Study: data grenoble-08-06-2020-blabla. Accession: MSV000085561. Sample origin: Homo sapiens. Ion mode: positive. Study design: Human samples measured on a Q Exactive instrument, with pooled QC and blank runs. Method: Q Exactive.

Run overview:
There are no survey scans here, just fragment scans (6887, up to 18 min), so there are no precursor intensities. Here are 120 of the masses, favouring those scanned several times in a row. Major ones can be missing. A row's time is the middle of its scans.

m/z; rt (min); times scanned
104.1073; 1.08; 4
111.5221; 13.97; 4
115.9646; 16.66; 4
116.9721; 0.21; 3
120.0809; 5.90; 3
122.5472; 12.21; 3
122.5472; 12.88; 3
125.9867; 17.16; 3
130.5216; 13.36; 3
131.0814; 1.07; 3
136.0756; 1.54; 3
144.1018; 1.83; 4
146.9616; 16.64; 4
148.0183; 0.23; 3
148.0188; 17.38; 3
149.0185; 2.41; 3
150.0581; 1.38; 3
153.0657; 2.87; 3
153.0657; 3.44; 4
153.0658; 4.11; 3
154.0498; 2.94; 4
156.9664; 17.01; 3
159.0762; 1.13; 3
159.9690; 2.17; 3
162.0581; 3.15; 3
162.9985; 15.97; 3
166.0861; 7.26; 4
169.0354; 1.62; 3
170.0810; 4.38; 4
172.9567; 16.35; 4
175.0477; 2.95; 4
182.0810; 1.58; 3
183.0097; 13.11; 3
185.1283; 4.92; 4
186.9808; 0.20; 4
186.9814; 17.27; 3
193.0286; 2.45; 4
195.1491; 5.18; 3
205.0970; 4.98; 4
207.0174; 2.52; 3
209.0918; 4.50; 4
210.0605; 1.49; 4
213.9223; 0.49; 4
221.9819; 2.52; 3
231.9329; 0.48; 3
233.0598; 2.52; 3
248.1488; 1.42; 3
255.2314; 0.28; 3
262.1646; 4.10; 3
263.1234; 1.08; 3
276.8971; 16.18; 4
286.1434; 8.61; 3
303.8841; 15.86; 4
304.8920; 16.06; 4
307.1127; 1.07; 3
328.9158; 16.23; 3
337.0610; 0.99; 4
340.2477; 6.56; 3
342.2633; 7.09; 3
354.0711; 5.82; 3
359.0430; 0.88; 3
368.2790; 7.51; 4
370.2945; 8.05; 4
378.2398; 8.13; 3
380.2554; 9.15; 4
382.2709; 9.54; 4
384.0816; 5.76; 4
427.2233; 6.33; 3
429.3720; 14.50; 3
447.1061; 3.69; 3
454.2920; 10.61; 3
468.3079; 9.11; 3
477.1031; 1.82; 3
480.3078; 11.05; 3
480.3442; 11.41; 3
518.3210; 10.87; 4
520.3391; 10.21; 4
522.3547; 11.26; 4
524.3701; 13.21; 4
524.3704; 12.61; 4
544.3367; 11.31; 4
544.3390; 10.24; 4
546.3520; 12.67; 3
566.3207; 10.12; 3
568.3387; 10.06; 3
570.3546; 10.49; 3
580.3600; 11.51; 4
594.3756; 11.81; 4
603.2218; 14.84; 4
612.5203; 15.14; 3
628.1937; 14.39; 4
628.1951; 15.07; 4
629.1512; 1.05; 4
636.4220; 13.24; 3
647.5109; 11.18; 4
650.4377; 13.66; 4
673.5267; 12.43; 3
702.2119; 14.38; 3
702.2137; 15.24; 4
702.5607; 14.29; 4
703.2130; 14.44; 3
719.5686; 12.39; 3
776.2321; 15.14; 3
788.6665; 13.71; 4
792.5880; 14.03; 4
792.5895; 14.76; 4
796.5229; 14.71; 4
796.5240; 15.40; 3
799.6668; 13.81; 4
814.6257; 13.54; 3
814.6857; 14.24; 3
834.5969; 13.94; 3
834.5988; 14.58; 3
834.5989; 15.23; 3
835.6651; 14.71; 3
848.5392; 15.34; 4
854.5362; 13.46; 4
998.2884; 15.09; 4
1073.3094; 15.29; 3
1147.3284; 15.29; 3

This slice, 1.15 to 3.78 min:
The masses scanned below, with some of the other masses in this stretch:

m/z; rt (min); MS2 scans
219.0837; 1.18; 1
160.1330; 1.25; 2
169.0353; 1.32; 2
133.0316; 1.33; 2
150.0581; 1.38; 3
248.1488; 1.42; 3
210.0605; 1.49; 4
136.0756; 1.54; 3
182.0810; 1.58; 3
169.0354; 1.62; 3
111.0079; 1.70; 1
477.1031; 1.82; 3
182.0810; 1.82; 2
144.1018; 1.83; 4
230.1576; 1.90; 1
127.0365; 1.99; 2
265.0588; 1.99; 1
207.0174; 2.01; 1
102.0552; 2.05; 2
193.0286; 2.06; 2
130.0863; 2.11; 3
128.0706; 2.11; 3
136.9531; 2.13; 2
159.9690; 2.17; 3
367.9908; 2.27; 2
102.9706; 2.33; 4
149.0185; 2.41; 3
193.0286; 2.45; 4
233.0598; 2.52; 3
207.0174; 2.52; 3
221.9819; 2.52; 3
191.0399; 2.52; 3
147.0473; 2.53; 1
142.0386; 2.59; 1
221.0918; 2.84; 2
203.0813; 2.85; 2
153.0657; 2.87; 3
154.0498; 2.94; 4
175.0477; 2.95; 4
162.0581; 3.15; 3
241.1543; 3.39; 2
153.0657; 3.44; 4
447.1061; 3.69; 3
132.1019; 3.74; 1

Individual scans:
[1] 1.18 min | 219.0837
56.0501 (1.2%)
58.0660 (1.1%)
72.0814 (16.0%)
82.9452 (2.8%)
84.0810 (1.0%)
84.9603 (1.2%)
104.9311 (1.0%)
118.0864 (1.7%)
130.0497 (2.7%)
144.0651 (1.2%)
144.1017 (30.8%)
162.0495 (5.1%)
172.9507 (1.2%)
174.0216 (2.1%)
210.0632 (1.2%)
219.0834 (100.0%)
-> Formula: undetermined. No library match.

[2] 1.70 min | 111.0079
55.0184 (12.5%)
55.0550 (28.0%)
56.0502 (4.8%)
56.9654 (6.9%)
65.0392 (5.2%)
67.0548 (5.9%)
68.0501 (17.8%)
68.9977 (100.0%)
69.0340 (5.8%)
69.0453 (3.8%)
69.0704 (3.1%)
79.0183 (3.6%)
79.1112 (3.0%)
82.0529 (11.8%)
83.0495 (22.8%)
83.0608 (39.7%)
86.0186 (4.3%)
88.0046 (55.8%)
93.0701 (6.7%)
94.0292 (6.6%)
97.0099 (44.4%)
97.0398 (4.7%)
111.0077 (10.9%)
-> Ion formula C5H3O3+; adduct and structure open. Possibly formed in the source.

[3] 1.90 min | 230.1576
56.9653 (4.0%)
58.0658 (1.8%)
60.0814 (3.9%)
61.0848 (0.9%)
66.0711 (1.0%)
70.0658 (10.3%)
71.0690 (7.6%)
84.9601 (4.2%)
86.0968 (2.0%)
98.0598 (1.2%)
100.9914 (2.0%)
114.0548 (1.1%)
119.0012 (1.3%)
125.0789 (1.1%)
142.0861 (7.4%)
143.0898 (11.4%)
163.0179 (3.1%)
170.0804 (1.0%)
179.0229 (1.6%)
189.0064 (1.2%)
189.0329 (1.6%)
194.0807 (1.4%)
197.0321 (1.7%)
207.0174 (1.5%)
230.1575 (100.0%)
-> Ion formula C11H21N2O3+; adduct and structure open. What was isolated is the M+1 isotope of that ion.

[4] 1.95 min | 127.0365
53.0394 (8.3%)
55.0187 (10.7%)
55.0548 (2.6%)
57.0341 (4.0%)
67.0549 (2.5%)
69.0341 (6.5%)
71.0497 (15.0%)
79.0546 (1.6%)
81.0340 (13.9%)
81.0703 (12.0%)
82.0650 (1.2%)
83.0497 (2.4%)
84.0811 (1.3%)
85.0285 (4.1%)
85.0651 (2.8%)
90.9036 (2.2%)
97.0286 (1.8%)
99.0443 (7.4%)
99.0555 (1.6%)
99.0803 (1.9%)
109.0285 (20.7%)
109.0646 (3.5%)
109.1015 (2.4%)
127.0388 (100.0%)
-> Ion formula C6H7O3+; adduct and structure open.
Peaks:
127.0388: C6H7O3+ (precursor)
109.0285: C6H5O2+ (H2O lost)
99.0443: C5H7O2+ (CO lost)
97.0286: C5H5O2+ (CH2O lost)
85.0285: C4H5O2+ (C2H2O lost)
83.0497: C5H7O+ (CO2 lost)
81.0340: C5H5O+ (CH2O2 lost)
71.0497: C4H7O+ (C2O2 lost)
69.0341: C4H5O+ (C2H2O2 lost)
57.0341: C3H5O+ (C3H2O2 lost)
55.0548: C4H7+ (C2O3 lost)
55.0187: C3H3O+ (C3H4O2 lost)
53.0394: C4H5+ (C2H2O3 lost)

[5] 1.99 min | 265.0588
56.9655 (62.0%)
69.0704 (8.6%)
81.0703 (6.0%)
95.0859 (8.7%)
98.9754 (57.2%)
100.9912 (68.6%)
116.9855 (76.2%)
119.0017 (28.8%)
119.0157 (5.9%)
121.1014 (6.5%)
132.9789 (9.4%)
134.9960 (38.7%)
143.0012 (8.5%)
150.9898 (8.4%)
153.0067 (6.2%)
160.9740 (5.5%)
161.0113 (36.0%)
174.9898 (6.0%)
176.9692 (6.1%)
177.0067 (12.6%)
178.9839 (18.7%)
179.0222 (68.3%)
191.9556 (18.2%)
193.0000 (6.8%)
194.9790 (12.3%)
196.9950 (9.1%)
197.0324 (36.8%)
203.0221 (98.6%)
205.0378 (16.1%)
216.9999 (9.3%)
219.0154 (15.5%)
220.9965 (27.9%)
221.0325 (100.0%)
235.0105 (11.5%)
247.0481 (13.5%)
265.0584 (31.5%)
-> Reads as calcium adduct ion (CaC9H16NO4Na+).

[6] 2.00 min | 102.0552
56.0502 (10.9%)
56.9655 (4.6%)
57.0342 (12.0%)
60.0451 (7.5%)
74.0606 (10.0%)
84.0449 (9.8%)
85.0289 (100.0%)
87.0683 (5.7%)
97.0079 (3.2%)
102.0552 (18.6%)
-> Ion formula C4H8NO2+; adduct and structure open.
Peaks:
102.0552: C4H8NO2+ (precursor)
85.0289: C4H5O2+ (NH3 lost)
84.0449: C4H6NO+ (H2O lost)
74.0606: C3H8NO+ (CO lost)
60.0451: C2H6NO+ (C2H2O lost)
57.0342: C3H5O+ (CH3NO lost)
56.0502: C3H6N+ (CH2O2 lost)

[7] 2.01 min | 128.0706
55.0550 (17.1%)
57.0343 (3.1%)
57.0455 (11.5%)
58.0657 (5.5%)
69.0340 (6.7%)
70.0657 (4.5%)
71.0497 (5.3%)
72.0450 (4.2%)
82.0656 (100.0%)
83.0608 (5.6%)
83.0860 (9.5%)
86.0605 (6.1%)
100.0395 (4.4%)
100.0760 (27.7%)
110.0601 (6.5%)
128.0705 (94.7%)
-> Ion formula C6H10NO2+; adduct and structure open. Likely class: Carboxylic acids and derivatives.
Peaks:
128.0705: C6H10NO2+ (precursor)
110.0601: C6H8NO+ (H2O lost)
100.0760: C5H10NO+ (CO lost)
100.0395: C4H6NO2+ (C2H4 lost)
86.0605: C4H8NO+ (C2H2O lost)
82.0656: C5H8N+ (CH2O2 lost)
72.0450: C3H6NO+ (C3H4O lost)
71.0497: C4H7O+ (C2H3NO lost)
70.0657: C4H8N+ (C2H2O2 lost)
69.0340: C4H5O+ (C2H5NO lost)
58.0657: C3H8N+ (C3H2O2 lost)
55.0550: C4H7+ (C2H3NO2 lost)

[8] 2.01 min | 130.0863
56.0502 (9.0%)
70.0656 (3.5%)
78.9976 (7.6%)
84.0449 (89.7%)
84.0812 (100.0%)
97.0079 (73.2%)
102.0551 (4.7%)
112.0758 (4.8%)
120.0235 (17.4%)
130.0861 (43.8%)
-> Ion formula C6H12NO2+; adduct and structure open.
Possible structures for C6H11NO2 [M+H]+ (probability):
Pipecolic acid, O=C(O)C1CCCCN1 0.29
2-iminohexanoic acid, CCCCC(=N)C(=O)O 0.04
2-imino-3-methylpentanoic acid, CCC(C)C(=N)C(=O)O 0.03
something else 0.64
Peaks:
130.0861: C6H12NO2+ (precursor)
112.0758: C6H10NO+ (H2O lost)
102.0551: C4H8NO2+ (C2H4 lost)
84.0812: C5H10N+ (CH2O2 lost)
84.0449: C4H6NO+ (C2H6O lost)
56.0502: C3H6N+ (C3H6O2 lost)

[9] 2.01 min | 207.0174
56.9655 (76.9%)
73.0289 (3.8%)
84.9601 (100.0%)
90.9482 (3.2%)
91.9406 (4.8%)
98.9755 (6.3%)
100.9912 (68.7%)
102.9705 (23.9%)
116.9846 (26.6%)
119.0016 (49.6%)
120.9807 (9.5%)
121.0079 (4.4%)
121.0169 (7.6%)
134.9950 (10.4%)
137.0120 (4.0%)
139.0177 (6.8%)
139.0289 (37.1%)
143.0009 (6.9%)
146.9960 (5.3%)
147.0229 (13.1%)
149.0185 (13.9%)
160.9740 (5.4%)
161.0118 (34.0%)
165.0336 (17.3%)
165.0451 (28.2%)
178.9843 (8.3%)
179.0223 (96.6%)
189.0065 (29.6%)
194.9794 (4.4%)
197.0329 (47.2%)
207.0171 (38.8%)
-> Reads as calcium adduct ion (CaC5H11O6+).

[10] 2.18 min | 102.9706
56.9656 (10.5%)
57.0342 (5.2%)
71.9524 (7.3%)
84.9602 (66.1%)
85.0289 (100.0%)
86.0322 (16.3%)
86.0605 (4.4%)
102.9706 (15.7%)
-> Losses from the precursor: H2O to 84.9602, CH2O2 to 56.9656. Formula: undetermined. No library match.

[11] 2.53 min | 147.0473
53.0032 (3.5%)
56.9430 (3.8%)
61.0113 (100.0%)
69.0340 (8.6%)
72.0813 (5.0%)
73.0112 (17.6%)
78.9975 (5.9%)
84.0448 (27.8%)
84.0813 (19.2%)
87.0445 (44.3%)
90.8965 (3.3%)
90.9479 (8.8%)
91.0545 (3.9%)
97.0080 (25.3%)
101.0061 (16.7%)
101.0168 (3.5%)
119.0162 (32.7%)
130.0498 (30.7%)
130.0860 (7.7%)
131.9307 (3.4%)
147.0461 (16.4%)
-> Losses from the precursor: C2H4 to 119.0162, C2H6O to 101.0061. Formula: undetermined. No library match.

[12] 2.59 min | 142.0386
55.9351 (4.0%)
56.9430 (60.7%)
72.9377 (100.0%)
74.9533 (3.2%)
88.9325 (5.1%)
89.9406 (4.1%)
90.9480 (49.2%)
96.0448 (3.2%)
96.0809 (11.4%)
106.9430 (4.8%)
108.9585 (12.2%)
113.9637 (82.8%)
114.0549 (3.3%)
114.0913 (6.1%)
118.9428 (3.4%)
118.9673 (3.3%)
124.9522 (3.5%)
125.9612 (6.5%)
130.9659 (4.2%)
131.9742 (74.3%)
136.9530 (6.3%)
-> Reads as inorganic or metal-containing ion.

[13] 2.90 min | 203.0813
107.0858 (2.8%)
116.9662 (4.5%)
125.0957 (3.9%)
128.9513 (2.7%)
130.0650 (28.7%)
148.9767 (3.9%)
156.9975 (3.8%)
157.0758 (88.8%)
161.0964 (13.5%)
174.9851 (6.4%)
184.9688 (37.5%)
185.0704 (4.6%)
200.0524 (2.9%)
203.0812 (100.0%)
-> Ion formula C11H11N2O2+; adduct and structure open. A better scan would help confirm this.
Possible structures for C11H10N2O2 [M+H]+ (probability):
Imino-tryptophan, N=C(Cc1c[nH]c2ccccc12)C(=O)O 0.10
something else 0.90
Peaks:
203.0812: C11H11N2O2+ (precursor)
185.0704: C11H9N2O+ (H2O lost)
157.0758: C10H9N2+ (CH2O2 lost)
130.0650: C9H8N+ (C2H3NO2 lost)

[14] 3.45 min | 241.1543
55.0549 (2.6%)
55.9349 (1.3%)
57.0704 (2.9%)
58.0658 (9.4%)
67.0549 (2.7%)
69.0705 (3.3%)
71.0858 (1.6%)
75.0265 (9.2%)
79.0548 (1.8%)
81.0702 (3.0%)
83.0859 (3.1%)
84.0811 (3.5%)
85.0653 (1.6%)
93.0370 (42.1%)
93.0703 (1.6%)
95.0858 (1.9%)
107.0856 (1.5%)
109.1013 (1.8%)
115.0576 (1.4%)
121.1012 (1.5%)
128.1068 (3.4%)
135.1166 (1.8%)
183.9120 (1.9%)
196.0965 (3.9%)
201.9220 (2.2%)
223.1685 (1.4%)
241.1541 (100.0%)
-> Tentative composition C12H21N2O3+. This ion alone may not settle the call.

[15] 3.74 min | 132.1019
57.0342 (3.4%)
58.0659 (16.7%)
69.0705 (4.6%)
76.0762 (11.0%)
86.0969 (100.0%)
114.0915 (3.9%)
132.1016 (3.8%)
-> [M+H]+ of C6H13NO2; a weak lead is Isoleucine, CCC(C)C(N)C(=O)O or something close to it. Likely class: Carboxylic acids and derivatives.
Peaks:
132.1016: C6H14NO2+ (precursor)
86.0969: C5H12N+ (CH2O2 lost)
76.0762: C3H10NO+ (C3H4O lost)
69.0705: C5H9+ (CH5NO2 lost)
58.0659: C3H8N+ (C3H6O2 lost)

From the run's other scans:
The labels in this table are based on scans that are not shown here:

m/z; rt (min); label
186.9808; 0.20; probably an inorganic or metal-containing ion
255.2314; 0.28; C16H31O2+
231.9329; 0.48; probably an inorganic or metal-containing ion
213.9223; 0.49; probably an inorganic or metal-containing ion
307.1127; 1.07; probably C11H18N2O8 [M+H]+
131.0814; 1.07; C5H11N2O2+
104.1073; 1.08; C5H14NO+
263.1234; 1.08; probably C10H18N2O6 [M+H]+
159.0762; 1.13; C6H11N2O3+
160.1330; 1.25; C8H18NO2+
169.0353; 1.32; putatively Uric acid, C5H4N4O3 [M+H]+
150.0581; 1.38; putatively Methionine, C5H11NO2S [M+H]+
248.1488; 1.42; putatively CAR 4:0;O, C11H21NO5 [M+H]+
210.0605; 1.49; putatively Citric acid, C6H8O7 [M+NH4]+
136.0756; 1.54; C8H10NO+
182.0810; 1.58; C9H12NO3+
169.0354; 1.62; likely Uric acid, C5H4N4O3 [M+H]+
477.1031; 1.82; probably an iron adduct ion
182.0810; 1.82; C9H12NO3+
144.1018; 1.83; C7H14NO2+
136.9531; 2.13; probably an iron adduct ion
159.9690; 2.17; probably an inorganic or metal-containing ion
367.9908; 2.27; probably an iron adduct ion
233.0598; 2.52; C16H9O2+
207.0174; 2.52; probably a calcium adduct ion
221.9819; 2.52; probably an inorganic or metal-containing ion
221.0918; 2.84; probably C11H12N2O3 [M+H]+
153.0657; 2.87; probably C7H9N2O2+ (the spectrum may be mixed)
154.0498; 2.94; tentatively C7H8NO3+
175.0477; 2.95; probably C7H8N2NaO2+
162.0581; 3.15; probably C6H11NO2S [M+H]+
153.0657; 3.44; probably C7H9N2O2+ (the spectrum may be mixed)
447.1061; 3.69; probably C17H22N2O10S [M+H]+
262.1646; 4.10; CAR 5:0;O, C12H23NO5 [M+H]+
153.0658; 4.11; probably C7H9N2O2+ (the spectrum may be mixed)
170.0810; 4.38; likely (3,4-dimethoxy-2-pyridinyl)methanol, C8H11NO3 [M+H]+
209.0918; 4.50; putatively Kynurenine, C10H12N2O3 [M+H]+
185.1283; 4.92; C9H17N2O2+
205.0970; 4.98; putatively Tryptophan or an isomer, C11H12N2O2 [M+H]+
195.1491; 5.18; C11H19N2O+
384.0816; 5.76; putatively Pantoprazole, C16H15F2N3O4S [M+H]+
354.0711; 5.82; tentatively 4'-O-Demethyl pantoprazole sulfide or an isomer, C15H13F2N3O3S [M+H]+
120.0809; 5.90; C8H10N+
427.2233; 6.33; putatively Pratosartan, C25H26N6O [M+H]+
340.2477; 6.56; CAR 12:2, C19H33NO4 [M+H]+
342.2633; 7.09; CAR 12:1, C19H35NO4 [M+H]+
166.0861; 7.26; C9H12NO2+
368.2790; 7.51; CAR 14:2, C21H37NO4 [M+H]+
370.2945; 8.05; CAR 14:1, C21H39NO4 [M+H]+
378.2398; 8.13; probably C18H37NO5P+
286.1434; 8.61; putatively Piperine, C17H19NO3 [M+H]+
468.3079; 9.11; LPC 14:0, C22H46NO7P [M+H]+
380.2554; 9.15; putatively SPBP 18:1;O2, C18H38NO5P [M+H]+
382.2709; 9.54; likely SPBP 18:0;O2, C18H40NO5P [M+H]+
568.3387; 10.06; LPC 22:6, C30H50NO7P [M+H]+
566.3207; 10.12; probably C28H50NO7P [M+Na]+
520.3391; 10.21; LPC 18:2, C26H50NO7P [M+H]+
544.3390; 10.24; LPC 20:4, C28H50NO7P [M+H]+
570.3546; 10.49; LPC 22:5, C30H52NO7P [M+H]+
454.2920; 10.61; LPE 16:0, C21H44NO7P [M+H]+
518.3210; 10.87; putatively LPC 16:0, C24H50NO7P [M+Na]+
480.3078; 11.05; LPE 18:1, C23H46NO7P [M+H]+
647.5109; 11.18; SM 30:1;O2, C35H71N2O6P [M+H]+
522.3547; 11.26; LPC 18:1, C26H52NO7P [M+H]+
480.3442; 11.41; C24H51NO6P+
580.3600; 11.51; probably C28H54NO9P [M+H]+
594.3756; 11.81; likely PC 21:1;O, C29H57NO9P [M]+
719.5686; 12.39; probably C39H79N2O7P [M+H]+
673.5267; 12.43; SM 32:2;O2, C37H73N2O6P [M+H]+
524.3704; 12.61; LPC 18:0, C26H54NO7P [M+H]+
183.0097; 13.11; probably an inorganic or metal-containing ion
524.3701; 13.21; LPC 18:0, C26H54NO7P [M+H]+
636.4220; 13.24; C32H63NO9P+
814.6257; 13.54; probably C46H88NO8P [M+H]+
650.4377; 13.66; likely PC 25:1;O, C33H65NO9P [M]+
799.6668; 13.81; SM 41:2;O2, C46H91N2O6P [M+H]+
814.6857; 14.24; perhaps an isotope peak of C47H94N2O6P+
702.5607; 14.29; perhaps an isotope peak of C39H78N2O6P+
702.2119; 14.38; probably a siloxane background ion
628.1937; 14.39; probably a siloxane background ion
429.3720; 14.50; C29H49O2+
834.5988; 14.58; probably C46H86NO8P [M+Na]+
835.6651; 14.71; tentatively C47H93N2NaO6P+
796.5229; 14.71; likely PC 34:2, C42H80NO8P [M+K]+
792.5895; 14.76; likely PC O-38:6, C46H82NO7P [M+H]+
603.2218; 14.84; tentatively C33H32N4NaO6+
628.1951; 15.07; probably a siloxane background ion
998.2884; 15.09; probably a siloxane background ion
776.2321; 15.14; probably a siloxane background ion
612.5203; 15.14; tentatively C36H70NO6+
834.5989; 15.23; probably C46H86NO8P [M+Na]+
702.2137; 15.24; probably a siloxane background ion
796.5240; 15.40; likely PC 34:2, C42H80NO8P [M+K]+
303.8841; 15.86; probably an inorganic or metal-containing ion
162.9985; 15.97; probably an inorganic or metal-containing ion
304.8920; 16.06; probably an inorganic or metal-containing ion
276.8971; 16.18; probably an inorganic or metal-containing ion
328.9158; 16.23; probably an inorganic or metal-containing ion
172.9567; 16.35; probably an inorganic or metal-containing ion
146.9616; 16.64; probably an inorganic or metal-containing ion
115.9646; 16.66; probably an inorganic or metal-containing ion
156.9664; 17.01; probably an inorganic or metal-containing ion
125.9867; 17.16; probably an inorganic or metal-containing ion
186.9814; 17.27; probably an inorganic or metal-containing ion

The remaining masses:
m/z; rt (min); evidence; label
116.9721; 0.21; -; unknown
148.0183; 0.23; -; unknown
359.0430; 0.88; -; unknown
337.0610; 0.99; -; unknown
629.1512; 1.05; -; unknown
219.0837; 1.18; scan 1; unknown
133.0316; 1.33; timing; probably [M+H-NH3]+ of the molecule that gives 150.0581 (putatively Methionine)
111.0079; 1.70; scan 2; probably C5H3O3+
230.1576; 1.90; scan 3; perhaps an isotope peak of C11H21N2O3+
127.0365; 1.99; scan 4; C6H7O3+
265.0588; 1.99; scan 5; probably a calcium adduct ion
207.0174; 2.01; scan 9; probably a calcium adduct ion
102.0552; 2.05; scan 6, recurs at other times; C4H8NO2+ (perhaps background, or a peak's tail)
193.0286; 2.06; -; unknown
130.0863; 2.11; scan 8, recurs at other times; C6H12NO2+ (perhaps background, or a peak's tail)
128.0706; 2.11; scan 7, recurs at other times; C6H10NO2+ (perhaps background, or a peak's tail)
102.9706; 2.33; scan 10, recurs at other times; unknown (perhaps background, or a peak's tail)
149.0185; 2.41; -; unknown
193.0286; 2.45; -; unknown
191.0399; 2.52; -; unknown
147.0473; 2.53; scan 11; unknown
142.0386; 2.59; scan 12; probably an inorganic or metal-containing ion
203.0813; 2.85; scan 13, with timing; probably [M+H-H2O]+ of the molecule that gives 221.0918 (C11H12N2O3)
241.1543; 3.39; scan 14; tentatively C12H21N2O3+
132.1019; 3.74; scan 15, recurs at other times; tentatively Isoleucine or an isomer, C6H13NO2 [M+H]+ (perhaps background, or a peak's tail)
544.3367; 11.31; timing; probably [M+Na]+ of the molecule that gives 522.3547 (LPC 18:1)
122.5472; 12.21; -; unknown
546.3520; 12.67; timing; probably [M+Na]+ of the molecule that gives 524.3704 (LPC 18:0)
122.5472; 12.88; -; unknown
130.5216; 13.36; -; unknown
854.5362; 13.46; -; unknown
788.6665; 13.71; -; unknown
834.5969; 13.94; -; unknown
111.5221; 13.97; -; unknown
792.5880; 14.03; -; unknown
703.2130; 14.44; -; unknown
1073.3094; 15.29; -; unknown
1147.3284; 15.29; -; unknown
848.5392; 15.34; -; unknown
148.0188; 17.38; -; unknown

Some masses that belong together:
- At 1.38 min, 2 masses probably come from one molecule, putatively Methionine (C5H11NO2S): 150.0581 [M+H]+ and 133.0316 [M+H-NH3]+.
- At 2.84 min, 2 masses probably come from one molecule, C11H12N2O3: 221.0918 [M+H]+ and 203.0813 [M+H-H2O]+.
- At 11.26 min, 2 masses probably come from one molecule, LPC 18:1 (C26H52NO7P): 522.3547 [M+H]+ and 544.3367 [M+Na]+.
- At 12.61 min, 2 masses probably come from one molecule, LPC 18:0 (C26H54NO7P): 524.3704 [M+H]+ and 546.3520 [M+Na]+.